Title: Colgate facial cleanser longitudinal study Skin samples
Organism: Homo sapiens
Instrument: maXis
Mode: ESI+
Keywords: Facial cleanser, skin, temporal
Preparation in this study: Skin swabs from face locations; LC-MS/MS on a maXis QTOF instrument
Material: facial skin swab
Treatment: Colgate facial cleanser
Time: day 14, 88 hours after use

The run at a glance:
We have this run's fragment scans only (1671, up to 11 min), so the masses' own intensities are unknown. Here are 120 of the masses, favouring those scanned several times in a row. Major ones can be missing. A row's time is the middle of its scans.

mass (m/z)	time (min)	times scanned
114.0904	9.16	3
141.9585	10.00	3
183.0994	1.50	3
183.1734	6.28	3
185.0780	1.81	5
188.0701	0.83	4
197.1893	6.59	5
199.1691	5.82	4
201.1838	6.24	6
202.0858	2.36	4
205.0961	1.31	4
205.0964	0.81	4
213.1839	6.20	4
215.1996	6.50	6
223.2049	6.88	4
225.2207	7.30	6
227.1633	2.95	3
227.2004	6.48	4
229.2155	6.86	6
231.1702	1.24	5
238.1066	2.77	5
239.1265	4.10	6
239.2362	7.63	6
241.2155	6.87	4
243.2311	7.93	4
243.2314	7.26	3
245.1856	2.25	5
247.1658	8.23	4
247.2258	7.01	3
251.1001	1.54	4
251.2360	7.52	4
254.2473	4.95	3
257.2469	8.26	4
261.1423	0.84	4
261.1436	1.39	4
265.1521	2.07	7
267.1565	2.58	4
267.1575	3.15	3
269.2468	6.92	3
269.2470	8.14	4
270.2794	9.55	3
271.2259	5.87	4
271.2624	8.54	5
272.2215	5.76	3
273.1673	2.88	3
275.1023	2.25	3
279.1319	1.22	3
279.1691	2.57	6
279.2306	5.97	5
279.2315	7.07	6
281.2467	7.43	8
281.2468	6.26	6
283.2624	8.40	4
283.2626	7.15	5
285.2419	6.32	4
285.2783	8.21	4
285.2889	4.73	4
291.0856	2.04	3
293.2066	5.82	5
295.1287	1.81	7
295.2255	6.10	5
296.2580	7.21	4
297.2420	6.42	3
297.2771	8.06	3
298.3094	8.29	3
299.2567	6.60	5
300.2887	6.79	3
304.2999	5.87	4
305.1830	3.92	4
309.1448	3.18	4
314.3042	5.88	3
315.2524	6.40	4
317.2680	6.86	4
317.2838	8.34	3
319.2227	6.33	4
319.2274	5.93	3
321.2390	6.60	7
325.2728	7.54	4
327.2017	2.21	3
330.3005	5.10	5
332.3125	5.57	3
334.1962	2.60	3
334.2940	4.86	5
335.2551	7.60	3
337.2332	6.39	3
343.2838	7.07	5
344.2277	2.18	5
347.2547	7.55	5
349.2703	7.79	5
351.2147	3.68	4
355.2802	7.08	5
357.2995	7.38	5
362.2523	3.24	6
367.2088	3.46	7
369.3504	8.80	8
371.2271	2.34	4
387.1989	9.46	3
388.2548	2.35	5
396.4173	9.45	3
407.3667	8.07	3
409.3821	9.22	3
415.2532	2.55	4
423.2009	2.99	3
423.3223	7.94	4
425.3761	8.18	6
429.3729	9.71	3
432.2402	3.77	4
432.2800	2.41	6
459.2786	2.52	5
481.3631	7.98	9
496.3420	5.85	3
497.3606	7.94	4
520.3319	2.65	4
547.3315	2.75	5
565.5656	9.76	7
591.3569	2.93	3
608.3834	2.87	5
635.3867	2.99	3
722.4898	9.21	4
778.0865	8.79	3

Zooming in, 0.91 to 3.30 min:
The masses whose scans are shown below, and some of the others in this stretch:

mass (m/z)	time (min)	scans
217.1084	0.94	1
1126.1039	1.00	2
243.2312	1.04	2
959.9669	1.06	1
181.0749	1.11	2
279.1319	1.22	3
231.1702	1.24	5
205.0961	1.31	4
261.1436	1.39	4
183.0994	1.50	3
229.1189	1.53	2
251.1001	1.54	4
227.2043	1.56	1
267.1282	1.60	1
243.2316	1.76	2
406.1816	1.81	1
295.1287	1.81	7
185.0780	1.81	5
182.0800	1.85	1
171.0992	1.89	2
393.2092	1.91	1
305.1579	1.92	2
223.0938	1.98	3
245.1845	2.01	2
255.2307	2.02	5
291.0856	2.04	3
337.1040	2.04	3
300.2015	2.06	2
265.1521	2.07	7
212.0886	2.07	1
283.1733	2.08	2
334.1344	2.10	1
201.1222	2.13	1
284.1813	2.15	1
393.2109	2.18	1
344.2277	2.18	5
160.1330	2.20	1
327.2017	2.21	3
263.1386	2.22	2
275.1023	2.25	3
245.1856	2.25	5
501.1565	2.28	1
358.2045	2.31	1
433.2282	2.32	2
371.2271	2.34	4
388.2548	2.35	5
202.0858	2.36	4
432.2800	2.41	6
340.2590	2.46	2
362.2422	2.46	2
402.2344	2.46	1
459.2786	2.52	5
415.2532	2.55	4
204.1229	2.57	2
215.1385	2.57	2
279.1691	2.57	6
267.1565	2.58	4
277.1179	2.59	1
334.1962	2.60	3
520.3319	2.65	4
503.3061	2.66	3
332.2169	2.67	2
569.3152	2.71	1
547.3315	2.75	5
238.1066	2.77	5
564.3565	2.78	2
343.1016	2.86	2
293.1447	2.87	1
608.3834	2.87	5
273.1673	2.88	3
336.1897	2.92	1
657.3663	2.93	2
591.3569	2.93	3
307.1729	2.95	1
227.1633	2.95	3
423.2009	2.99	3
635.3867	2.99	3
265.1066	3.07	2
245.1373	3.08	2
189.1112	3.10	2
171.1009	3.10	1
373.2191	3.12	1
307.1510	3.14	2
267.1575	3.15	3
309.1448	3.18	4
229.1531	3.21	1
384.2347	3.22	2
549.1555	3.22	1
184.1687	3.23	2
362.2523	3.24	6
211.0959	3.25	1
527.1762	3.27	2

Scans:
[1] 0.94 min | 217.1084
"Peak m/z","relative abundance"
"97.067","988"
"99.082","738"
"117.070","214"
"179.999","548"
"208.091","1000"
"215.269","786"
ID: Fragments with one fitting formula: 99.082 C6H11O+.

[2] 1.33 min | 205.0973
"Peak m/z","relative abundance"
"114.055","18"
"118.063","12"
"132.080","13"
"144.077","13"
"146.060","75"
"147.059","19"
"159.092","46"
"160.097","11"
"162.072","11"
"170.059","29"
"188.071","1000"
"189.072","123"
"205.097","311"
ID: Level 2: Tryptophan | C11H12N2O2 | [M+H]+ | O=C(O)C(N)Cc1c[nH]c2ccccc12 Ambiguous: O=C(O)CNCc1c[nH]c2ccccc12 fits too.
Assigned peaks:
m/z 132.080 C9H10N+ loss of C2H3NO2
m/z 146.060 C9H8NO+ loss of C2H5NO
m/z 159.092 C10H11N2+ loss of CH2O2
m/z 170.059 C11H8NO+ loss of H2O + NH3
m/z 188.071 C11H10NO2+ loss of NH3
m/z 205.097 precursor

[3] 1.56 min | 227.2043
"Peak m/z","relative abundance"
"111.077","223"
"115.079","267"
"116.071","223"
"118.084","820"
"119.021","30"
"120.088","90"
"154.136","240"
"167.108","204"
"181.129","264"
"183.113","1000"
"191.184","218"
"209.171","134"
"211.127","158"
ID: Losses from the precursor: 2 H2O to 191.184.

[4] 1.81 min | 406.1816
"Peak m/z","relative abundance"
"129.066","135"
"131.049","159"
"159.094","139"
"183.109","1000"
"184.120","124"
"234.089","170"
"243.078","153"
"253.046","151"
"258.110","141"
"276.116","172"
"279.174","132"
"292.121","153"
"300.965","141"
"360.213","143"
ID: Best ion formula, uncertain: C21H28NO7+. A better scan would help confirm this. Some main peaks are unassigned, so the spectrum may be mixed.

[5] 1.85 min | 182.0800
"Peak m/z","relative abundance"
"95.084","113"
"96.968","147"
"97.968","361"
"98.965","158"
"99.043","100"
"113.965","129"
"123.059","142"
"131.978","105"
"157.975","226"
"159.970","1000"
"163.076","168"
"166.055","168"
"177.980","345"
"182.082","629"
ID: Likely inorganic or metal-containing ion. A better scan would help confirm this. Confidence 0.63.

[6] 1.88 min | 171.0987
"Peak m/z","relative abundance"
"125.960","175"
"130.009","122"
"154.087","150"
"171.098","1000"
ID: Best ion formula, uncertain: C7H16NaO3+. A better scan would help confirm this.

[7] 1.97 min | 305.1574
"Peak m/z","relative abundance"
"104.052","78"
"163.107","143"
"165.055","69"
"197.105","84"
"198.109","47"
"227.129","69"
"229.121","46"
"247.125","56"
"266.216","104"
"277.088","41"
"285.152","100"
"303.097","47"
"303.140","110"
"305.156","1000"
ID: Best ion formula, uncertain: C12H26NaO7+. Another ion of the same compound would help confirm this.

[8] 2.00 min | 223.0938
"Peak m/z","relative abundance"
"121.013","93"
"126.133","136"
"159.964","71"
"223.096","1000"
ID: Composition C10H16NaO4+; not identified further. A better scan would help confirm this.

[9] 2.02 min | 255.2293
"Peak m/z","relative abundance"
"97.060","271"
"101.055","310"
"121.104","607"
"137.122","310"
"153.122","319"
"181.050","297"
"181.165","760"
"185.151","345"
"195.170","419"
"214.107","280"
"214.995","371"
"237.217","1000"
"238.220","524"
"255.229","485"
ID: Composition C16H31O2+; not identified further. A better scan would help confirm this. Some main peaks are unassigned, so the spectrum may be mixed.

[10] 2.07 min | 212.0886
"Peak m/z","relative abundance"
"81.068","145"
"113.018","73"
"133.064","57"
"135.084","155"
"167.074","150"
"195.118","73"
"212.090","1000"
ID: Best ion formula, uncertain: C8H15NNaO4+. A better scan would help confirm this.

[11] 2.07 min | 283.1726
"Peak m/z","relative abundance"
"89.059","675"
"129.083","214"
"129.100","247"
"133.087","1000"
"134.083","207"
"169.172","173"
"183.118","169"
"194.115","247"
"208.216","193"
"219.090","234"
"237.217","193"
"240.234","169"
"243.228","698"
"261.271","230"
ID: Fragments with one fitting formula: 89.059 C4H9O2+. Commonly read as 89.059 (polyethylene glycol unit), though other structures fit.

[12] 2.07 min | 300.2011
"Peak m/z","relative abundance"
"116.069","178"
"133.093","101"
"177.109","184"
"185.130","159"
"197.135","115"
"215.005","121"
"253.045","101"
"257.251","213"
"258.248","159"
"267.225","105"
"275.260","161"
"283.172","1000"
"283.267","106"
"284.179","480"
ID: Best ion formula, uncertain: C12H30NO7+. Another ion of the same compound would help confirm this. Some main peaks are unassigned, so the spectrum may be mixed.

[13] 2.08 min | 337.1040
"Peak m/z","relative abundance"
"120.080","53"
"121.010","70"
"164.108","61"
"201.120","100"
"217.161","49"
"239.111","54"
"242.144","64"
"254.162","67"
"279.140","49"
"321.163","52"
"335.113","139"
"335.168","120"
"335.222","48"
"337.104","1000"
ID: Fragments with one fitting formula: 164.108 C10H14NO+, 120.080 C8H10N+. Commonly read as 120.080 (phenylalanine immonium), though other structures fit.

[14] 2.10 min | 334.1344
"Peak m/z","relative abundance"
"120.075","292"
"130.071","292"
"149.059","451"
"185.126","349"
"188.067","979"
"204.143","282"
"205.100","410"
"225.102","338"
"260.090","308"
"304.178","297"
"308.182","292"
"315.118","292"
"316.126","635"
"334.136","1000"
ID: Formula candidates: C13H25N3O3PS+, score 0.13. Losses from the precursor: H2O to 316.126.

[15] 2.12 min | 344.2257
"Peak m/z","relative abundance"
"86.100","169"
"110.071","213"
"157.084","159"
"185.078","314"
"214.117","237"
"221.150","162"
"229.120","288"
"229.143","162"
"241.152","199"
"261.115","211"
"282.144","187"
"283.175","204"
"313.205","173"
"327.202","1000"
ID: Best ion formula, uncertain: C14H34NO8+. A better scan would help confirm this. Some main peaks are unassigned, so the spectrum may be mixed.

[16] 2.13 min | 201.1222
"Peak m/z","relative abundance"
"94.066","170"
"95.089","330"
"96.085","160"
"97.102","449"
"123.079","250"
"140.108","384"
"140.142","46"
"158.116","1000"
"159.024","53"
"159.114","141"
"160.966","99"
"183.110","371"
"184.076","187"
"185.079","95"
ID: C9H17N2O3+; most likely C9H16N2O3 as [M+H]+. No structure assigned. Confidence 0.79.
Assigned peaks:
m/z 94.066 C6H8N+ loss of C3H9NO3
m/z 97.102 C7H13+ loss of C2H4N2O3
m/z 123.079 C8H11O+ loss of CH6N2O2
m/z 140.108 C8H14NO+ loss of CH3NO2
m/z 158.116 C8H16NO2+ loss of HNCO
m/z 159.114 C7H15N2O2+ loss of C2H2O
Ranked candidates for C9H16N2O3 [M+H]+:
5-(5-methyl-2-oxoimidazolidin-4-yl)pentanoic acid, CC1NC(=O)NC1CCCCC(=O)O (0.12)
none of these (0.88)

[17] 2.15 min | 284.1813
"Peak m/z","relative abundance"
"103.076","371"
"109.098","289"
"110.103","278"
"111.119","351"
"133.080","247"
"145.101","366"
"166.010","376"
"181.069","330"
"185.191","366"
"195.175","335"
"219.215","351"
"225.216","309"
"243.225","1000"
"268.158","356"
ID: Fragments with one fitting formula: 103.076 C5H11O2+.

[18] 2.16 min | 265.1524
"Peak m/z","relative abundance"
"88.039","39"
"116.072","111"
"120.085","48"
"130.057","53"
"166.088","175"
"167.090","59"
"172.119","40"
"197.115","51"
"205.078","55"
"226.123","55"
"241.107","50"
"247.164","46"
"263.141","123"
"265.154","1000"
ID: Best ion formula, uncertain: C14H21N2O3+. A better scan would help confirm this.

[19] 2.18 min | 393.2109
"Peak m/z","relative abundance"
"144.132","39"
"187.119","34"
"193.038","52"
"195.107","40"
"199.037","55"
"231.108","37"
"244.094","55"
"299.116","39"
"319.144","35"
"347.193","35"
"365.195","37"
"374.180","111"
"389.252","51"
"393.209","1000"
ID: Best ion formula, uncertain: C16H34NaO9+. Another ion of the same compound would help confirm this.

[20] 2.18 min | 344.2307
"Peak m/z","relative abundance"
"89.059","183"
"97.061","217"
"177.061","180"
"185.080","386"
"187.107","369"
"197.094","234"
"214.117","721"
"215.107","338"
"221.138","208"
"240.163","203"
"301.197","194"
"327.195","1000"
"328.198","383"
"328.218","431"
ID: Fragments with one fitting formula: 89.059 C4H9O2+. Commonly read as 89.059 (polyethylene glycol unit), though other structures fit.

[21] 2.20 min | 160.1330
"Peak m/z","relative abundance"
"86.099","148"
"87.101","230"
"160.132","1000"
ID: Best ion formula, uncertain: C8H18NO2+. A better scan would help confirm this.

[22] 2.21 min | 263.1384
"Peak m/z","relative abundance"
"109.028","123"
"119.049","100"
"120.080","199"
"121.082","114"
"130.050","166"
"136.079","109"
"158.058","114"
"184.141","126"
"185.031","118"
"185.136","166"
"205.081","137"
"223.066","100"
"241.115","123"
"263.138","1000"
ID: Best ion formula, uncertain: C14H19N2O3+.

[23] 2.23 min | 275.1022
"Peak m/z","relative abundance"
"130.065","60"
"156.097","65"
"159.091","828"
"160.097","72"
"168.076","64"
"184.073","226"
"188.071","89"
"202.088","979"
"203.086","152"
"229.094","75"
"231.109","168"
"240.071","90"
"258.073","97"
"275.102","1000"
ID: Composition C14H15N2O4+; not identified further. A better scan would help confirm this.

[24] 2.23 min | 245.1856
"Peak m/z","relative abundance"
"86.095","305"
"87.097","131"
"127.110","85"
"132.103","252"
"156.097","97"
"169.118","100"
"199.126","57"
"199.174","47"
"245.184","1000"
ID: C12H25N2O3+; most likely C12H24N2O3 as [M+H]+. No structure assigned. Confidence 0.99. Class: Carboxylic acids and derivatives.
Assigned peaks:
m/z 86.095 C5H12N+ loss of C7H13NO3
m/z 127.110 C8H15O+ loss of C4H10N2O2
m/z 132.103 C6H14NO2+ loss of C6H11NO
m/z 245.184 precursor
Ranked candidates for C12H24N2O3 [M+H]+:
Leucylleucine, CC(C)CC(N)C(=O)NC(CC(C)C)C(=O)O (0.21)
none of these (0.79)

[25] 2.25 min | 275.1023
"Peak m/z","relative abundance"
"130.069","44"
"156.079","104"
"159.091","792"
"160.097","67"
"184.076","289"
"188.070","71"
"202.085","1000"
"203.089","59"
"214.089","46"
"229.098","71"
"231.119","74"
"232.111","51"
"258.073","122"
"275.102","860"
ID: C14H15N2O4+; most likely C14H14N2O4 as [M+H]+. No structure assigned. Confidence 0.95.
Assigned peaks:
m/z 159.091 C10H11N2+ loss of C4H4O4
m/z 184.076 C12H10NO+ loss of C2H5NO3
m/z 188.070 C11H10NO2+ loss of C3H5NO2
m/z 202.085 C12H12NO2+ loss of C2H3NO2
m/z 229.098 C13H13N2O2+ loss of CH2O2
m/z 275.102 precursor
Ranked candidates for C14H14N2O4 [M+H]+:
CC1(C(=O)O)NC(C(=O)O)Cc2c1[nH]c1ccccc21 (0.31)
O=C(O)CC1NC(C(=O)O)Cc2c1[nH]c1ccccc21 (in silico) (0.09)
3-(1H-indol-3-yl)-2-(2-oxopropanoylamino)propanoic acid, CC(=O)C(=O)NC(Cc1c[nH]c2ccccc12)C(=O)O (in silico) (0.03)
none of these (0.57)

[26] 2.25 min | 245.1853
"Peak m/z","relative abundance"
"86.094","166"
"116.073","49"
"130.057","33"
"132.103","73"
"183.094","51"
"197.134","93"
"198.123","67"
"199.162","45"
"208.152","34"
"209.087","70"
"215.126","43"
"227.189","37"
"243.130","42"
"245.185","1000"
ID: Composition C12H25N2O3+; not identified further. A better scan would help confirm this.

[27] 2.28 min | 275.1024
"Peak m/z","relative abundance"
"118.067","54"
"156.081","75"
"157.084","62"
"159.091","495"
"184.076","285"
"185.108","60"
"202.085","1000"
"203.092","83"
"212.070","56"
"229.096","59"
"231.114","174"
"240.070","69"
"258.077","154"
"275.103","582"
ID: C14H15N2O4+; most likely C14H14N2O4 as [M+H]+. No structure assigned. Confidence 0.97.
Assigned peaks:
m/z 156.081 C11H10N+ loss of C3H5NO4
m/z 159.091 C10H11N2+ loss of C4H4O4
m/z 184.076 C12H10NO+ loss of C2H5NO3
m/z 185.108 C12H13N2+ loss of C2H2O4
m/z 202.085 C12H12NO2+ loss of C2H3NO2
m/z 212.070 C13H10NO2+ loss of CH5NO2
m/z 229.096 C13H13N2O2+ loss of CH2O2
m/z 231.114 C13H15N2O2+ loss of CO2
m/z 258.077 C14H12NO4+ loss of NH3
m/z 275.103 precursor
Ranked candidates for C14H14N2O4 [M+H]+:
CC1(C(=O)O)NC(C(=O)O)Cc2c1[nH]c1ccccc21 (0.23)
O=C(O)CC1NC(C(=O)O)Cc2c1[nH]c1ccccc21 (in silico) (0.10)
none of these (0.67)

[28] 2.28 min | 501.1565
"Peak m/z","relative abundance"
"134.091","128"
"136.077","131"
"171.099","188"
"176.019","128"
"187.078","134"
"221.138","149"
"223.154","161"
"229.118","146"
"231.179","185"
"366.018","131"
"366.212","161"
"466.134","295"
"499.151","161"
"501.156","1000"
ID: Best ion formula, uncertain: C20H30NaO13+. A better scan would help confirm this.

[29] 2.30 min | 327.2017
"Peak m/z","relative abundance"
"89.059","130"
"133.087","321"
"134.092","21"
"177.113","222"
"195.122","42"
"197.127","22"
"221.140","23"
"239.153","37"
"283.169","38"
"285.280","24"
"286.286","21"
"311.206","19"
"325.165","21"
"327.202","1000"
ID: [M+H]+ of C14H30O8: heptaethylene glycol, OCCOCCOCCOCCOCCOCCOCCO, or an isomer much like it. Confidence 0.93.
Assigned peaks:
m/z 89.059 C4H9O2+
m/z 133.087 C6H13O3+ loss of C8H18O5
m/z 177.113 C8H17O4+ loss of C6H14O4
m/z 195.122 C8H19O5+ loss of C6H12O3
m/z 327.202 precursor
Ranked candidates for C14H30O8 [M+H]+:
heptaethylene glycol, OCCOCCOCCOCCOCCOCCOCCO (0.45)
none of these (0.55)

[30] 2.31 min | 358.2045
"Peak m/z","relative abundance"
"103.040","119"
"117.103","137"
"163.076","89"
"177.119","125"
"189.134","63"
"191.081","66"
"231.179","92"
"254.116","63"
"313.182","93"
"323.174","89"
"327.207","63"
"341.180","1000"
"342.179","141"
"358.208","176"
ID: C15H28N5O5+; most likely C15H27N5O5 as [M+H]+. No structure assigned. A better scan would help confirm this. Confidence 0.74.
Assigned peaks:
m/z 103.040 C4H7O3+
m/z 117.103 C5H13N2O+
m/z 163.076 C10H11O2+ loss of C5H17N5O3
m/z 189.134 C7H17N4O2+ loss of C8H11NO3
m/z 191.081 C10H11N2O2+
m/z 341.180 C15H25N4O5+ loss of NH3
m/z 342.179 C14H24N5O5+ loss of CH4
m/z 358.208 precursor
Ranked candidates for C15H27N5O5 [M+H]+:
CC(C)=CCN(CC1CCOC1)C(=N[N+](=O)[O-])N(C)CC(N)C(=O)O (0.10)
none of these (0.90)

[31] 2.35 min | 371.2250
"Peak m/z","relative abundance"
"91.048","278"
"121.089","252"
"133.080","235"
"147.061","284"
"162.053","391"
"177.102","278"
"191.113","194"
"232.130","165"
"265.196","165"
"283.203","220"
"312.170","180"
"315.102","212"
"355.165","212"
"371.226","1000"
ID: Composition C16H35O9+; not identified further. A better scan would help confirm this. Some main peaks are unassigned, so the spectrum may be mixed.

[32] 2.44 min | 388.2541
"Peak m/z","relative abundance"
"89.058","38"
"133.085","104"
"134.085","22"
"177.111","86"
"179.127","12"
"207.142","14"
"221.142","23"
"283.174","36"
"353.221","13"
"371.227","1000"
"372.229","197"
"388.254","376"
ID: Likely Octaethylene glycol, OCCOCCOCCOCCOCCOCCOCCOCCO (C16H34O9, [M+NH4]+). Confidence 0.89.
Assigned peaks:
m/z 133.085 C6H13O3+ from *CCOCCOCCO
m/z 177.111 C8H17O4+ from *CCOCCOCCOCCO
m/z 371.227 C16H35O9+ loss of NH3
m/z 388.254 precursor
Ranked candidates for C16H34O9 [M+NH4]+:
Octaethylene glycol, OCCOCCOCCOCCOCCOCCOCCOCCO (0.89)
none of these (0.11)

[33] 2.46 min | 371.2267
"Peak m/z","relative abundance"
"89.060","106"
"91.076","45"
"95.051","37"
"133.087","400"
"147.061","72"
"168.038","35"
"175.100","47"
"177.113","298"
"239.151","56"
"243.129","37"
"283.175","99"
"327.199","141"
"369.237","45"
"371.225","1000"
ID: Appears at about the same time as scan 32, and the two masses fit one molecule, C16H34O9, as [M+NH4]+ there and [M+H]+ here. The ion is then C16H35O9+.
Assigned peaks:
m/z 89.060 C4H9O2+
m/z 91.076 C4H11O2+
m/z 133.087 C6H13O3+
m/z 283.175 C12H27O7+ loss of C4H8O2
m/z 327.199 C14H31O8+ loss of C2H4O
m/z 371.225 precursor

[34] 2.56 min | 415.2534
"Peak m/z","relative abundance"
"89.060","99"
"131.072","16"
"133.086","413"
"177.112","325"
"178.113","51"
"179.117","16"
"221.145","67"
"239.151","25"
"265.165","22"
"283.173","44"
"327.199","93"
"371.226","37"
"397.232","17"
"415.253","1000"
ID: Tentative: Nonaethylene glycol (C18H38O10, [M+H]+), OCCOCCOCCOCCOCCOCCOCCOCCOCCO, or a close isomer.
Assigned peaks:
m/z 89.060 C4H9O2+
m/z 133.086 C6H13O3+
m/z 177.112 C8H17O4+
m/z 265.165 C12H25O6+ loss of C6H14O4
m/z 283.173 C12H27O7+ loss of C6H12O3
m/z 327.199 C14H31O8+ loss of C4H8O2
m/z 371.226 C16H35O9+ loss of C2H4O
m/z 415.253 precursor

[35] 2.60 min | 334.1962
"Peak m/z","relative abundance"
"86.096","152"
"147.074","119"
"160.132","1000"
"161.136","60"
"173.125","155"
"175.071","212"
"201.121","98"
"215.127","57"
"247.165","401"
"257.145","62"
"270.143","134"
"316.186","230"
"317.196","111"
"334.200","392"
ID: C14H28N3O6+; most likely C14H27N3O6 as [M+H]+. No structure assigned. Confidence 0.95.
Assigned peaks:
m/z 86.096 C5H12N+
m/z 160.132 C8H18NO2+ loss of C6H10N2O4
m/z 175.071 C6H11N2O4+ loss of C8H17NO2
m/z 215.127 C11H19O4+ loss of C3H9N3O2
m/z 247.165 C11H23N2O4+ loss of C3H5NO2
m/z 270.143 C12H20N3O4+
m/z 316.186 C14H26N3O5+ loss of H2O
m/z 334.200 precursor
Ranked candidates for C14H27N3O6 [M+H]+:
CCOC(=O)C(CC(C)C)NC(=O)C(CO)NC(=O)C(N)CO (in silico) (0.12)
none of these (0.88)

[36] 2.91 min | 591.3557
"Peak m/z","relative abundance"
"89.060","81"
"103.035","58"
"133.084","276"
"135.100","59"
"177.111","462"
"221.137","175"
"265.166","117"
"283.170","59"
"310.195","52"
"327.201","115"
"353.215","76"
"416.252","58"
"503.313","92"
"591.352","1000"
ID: Likely HO-PEG13-OH, OCCOCCOCCOCCOCCOCCOCCOCCOCCOCCOCCOCCOCCO (C26H54O14, [M+H]+). Confidence 0.83. Class: Organooxygen compounds.
Assigned peaks:
m/z 89.060 C4H9O2+ from *CCOCCO
m/z 177.111 C8H17O4+ from *CCOCCOCCOCCO
m/z 221.137 C10H21O5+ from *CCOCCOCCOCCOCCO
m/z 265.166 C12H25O6+ from *CCOCCOCCOCCOCCOCCO
m/z 283.170 C19H23O2+
m/z 327.201 C14H31O8+ from *OCCOCCOCCOCCOCCOCCOCCO
m/z 353.215 C16H33O8+ from *CCOCCOCCOCCOCCOCCOCCOCCO
m/z 591.352 precursor
Ranked candidates for C26H54O14 [M+H]+:
HO-PEG13-OH, OCCOCCOCCOCCOCCOCCOCCOCCOCCOCCOCCOCCOCCO (0.83)
none of these (0.17)

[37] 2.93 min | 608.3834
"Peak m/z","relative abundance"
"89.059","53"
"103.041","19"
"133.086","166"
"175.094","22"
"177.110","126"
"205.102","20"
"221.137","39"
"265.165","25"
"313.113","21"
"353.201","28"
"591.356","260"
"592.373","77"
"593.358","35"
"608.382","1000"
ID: Elutes with scan 36, and the two masses fit one molecule, C26H54O14, as [M+H]+ there and [M+NH4]+ here. Best structure, with high confidence: HO-PEG13-OH, OCCOCCOCCOCCOCCOCCOCCOCCOCCOCCOCCOCCOCCO (C26H54O14, [M+NH4]+). Confidence 1.00.
Assigned peaks:
m/z 89.059 C4H9O2+ from *CCOCCO
m/z 133.086 C6H13O3+ from *CCOCCOCCO
m/z 177.110 C8H17O4+ from *CCOCCOCCOCCO
m/z 205.102 C16H13+
m/z 221.137 C10H21O5+ from *CCOCCOCCOCCOCCO
m/z 265.165 C12H25O6+ from *CCOCCOCCOCCOCCOCCO
m/z 313.113 C11H21O10+
m/z 591.356 C26H55O14+ loss of NH3
m/z 608.382 precursor
Ranked candidates for C26H54O14 [M+NH4]+:
HO-PEG13-OH, OCCOCCOCCOCCOCCOCCOCCOCCOCCOCCOCCOCCOCCO (1.00)
none of these (0.00)

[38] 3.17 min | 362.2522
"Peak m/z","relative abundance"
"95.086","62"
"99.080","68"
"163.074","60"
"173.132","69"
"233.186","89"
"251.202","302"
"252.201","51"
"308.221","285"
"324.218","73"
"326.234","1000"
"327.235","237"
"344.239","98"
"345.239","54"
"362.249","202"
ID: C18H36NO6+; most likely C18H35NO6 as [M+H]+. No structure assigned. Confidence 0.94.
Assigned peaks:
m/z 95.086 C7H11+
m/z 99.080 C6H11O+
m/z 163.074 C10H11O2+
m/z 173.132 C13H17+
m/z 251.202 C16H27O2+
m/z 308.221 C18H30NO3+ loss of 3 H2O
m/z 326.234 C18H32NO4+ loss of 2 H2O
m/z 362.249 precursor
Ranked candidates for C18H35NO6 [M+H]+:
O=C(O)CNC(=O)CCCCCCCC(O)C(O)CCCCCCO (in silico) (0.17)
none of these (0.83)

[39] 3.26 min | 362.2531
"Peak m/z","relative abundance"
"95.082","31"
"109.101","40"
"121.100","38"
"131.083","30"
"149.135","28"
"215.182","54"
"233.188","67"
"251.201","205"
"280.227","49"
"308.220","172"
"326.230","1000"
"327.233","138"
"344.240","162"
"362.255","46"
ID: C18H36NO6+; most likely C18H35NO6 as [M+H]+. No structure assigned. Confidence 0.97.
Assigned peaks:
m/z 233.188 C16H25O+
m/z 251.201 C16H27O2+
m/z 280.227 C17H30NO2+
m/z 308.220 C18H30NO3+ loss of 3 H2O
m/z 326.230 C18H32NO4+ loss of 2 H2O
m/z 344.240 C18H34NO5+ loss of H2O
m/z 362.255 precursor
Ranked candidates for C18H35NO6 [M+H]+:
O=C(O)CNC(=O)CCCCCCCC(O)C(O)CCCCCCO (in silico) (0.17)
none of these (0.83)

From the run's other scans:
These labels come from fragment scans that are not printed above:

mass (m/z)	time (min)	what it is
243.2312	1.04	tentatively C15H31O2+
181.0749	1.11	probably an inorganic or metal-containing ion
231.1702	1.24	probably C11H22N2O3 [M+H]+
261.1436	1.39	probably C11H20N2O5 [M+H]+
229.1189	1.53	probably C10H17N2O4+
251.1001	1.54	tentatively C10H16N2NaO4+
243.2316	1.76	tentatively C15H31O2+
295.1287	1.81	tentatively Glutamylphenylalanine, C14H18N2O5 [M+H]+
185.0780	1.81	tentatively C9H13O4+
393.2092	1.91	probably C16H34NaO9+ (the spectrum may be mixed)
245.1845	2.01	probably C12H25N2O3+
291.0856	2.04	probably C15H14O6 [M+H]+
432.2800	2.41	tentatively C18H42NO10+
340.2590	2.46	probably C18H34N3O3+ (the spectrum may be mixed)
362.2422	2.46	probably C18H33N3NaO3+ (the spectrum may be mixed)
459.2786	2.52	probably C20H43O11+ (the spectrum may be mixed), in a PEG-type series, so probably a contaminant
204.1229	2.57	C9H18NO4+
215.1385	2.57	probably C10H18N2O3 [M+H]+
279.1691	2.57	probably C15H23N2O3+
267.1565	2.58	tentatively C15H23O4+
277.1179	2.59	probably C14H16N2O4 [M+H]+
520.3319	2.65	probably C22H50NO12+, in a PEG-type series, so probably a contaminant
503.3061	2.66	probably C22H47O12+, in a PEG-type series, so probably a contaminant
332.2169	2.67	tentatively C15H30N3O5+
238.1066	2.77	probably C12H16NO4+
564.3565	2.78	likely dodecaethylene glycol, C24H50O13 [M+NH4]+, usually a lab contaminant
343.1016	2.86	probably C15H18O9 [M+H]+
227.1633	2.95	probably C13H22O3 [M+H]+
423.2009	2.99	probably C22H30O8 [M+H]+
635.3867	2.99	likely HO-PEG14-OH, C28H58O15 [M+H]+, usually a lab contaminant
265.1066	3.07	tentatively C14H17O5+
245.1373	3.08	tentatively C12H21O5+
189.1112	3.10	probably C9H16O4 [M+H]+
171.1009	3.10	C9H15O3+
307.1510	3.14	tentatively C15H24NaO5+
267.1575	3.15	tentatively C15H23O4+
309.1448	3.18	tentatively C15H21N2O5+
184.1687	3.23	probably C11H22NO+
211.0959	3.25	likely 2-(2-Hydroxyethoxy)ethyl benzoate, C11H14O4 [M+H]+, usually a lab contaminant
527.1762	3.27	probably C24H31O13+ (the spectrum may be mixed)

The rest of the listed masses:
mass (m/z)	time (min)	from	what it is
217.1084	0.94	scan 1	unknown
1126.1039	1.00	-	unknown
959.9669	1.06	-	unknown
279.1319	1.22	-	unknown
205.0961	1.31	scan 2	putatively Tryptophan or an isomer, C11H12N2O2 [M+H]+
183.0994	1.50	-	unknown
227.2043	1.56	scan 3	unknown
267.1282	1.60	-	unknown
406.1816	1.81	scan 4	tentatively C21H28NO7+ (the spectrum may be mixed)
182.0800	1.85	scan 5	probably an inorganic or metal-containing ion
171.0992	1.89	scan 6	tentatively C7H16NaO3+
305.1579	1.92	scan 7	tentatively C12H26NaO7+
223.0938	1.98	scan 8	probably C10H16NaO4+
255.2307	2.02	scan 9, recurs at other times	probably C16H31O2+ (the spectrum may be mixed) (perhaps background, or a peak's tail)
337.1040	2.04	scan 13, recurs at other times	unknown (perhaps background, or a peak's tail)
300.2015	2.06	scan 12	tentatively C12H30NO7+ (the spectrum may be mixed)
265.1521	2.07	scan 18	tentatively C14H21N2O3+
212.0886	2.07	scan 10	tentatively C8H15NNaO4+
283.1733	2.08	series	likely a PEG-type polymer or detergent, in a series with steps of C2H4O
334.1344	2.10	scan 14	unknown
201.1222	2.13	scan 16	probably C9H16N2O3 [M+H]+
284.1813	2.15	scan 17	unknown
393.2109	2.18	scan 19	tentatively C16H34NaO9+
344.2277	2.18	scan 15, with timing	probably [M+NH4]+ of the molecule that gives 327.2017 (heptaethylene glycol or an isomer), usually a lab contaminant
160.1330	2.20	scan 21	tentatively C8H18NO2+
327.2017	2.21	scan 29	heptaethylene glycol or an isomer, C14H30O8 [M+H]+, usually a lab contaminant
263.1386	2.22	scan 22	tentatively C14H19N2O3+
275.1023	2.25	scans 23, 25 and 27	probably C14H14N2O4 [M+H]+
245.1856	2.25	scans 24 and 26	probably C12H24N2O3 [M+H]+
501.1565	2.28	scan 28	tentatively C20H30NaO13+
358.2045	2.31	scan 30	probably C15H27N5O5 [M+H]+
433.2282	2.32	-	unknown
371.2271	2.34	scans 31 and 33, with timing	probably [M+H]+ of the molecule that gives 388.2548 (likely Octaethylene glycol), usually a lab contaminant
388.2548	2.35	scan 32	likely Octaethylene glycol, C16H34O9 [M+NH4]+, usually a lab contaminant
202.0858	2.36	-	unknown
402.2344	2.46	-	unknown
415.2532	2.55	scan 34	tentatively Nonaethylene glycol or an isomer, C18H38O10 [M+H]+, usually a lab contaminant
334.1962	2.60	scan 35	probably C14H27N3O6 [M+H]+
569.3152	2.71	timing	probably [M+Na]+ of the molecule that gives 564.3565 (likely dodecaethylene glycol), usually a lab contaminant
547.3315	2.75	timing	probably [M+H]+ of the molecule that gives 564.3565 (likely dodecaethylene glycol), usually a lab contaminant
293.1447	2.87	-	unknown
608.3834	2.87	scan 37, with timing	probably [M+NH4]+ of the molecule that gives 591.3569 (likely HO-PEG13-OH), usually a lab contaminant
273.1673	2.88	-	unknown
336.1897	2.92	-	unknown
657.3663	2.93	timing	probably [M+Na]+ of the molecule that gives 635.3867 (likely HO-PEG14-OH), usually a lab contaminant
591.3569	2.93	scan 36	likely HO-PEG13-OH, C26H54O14 [M+H]+, usually a lab contaminant
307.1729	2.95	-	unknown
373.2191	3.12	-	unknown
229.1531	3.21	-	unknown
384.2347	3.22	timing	probably [M+Na]+ of the molecule that gives 362.2523 (C18H35NO6)
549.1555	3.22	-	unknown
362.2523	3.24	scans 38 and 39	probably C18H35NO6 [M+H]+

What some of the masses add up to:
- At 2.21 min, 2 masses probably come from one molecule, heptaethylene glycol or an isomer (C14H30O8), usually a lab contaminant: 327.2017 [M+H]+ and 344.2277 [M+NH4]+.
- At 2.35 min, 2 masses probably come from one molecule, likely Octaethylene glycol (C16H34O9), usually a lab contaminant: 388.2548 [M+NH4]+ and 371.2271 [M+H]+.
- At 2.78 min, 3 masses probably come from one molecule, likely dodecaethylene glycol (C24H50O13), usually a lab contaminant: 564.3565 [M+NH4]+, 547.3315 [M+H]+ and 569.3152 [M+Na]+.
- At 2.93 min, 2 masses probably come from one molecule, likely HO-PEG13-OH (C26H54O14), usually a lab contaminant: 591.3569 [M+H]+ and 608.3834 [M+NH4]+.
- At 2.99 min, 2 masses probably come from one molecule, likely HO-PEG14-OH (C28H58O15), usually a lab contaminant: 635.3867 [M+H]+ and 657.3663 [M+Na]+.
- At 3.24 min, 2 masses probably come from one molecule, C18H35NO6: 362.2523 [M+H]+ and 384.2347 [M+Na]+.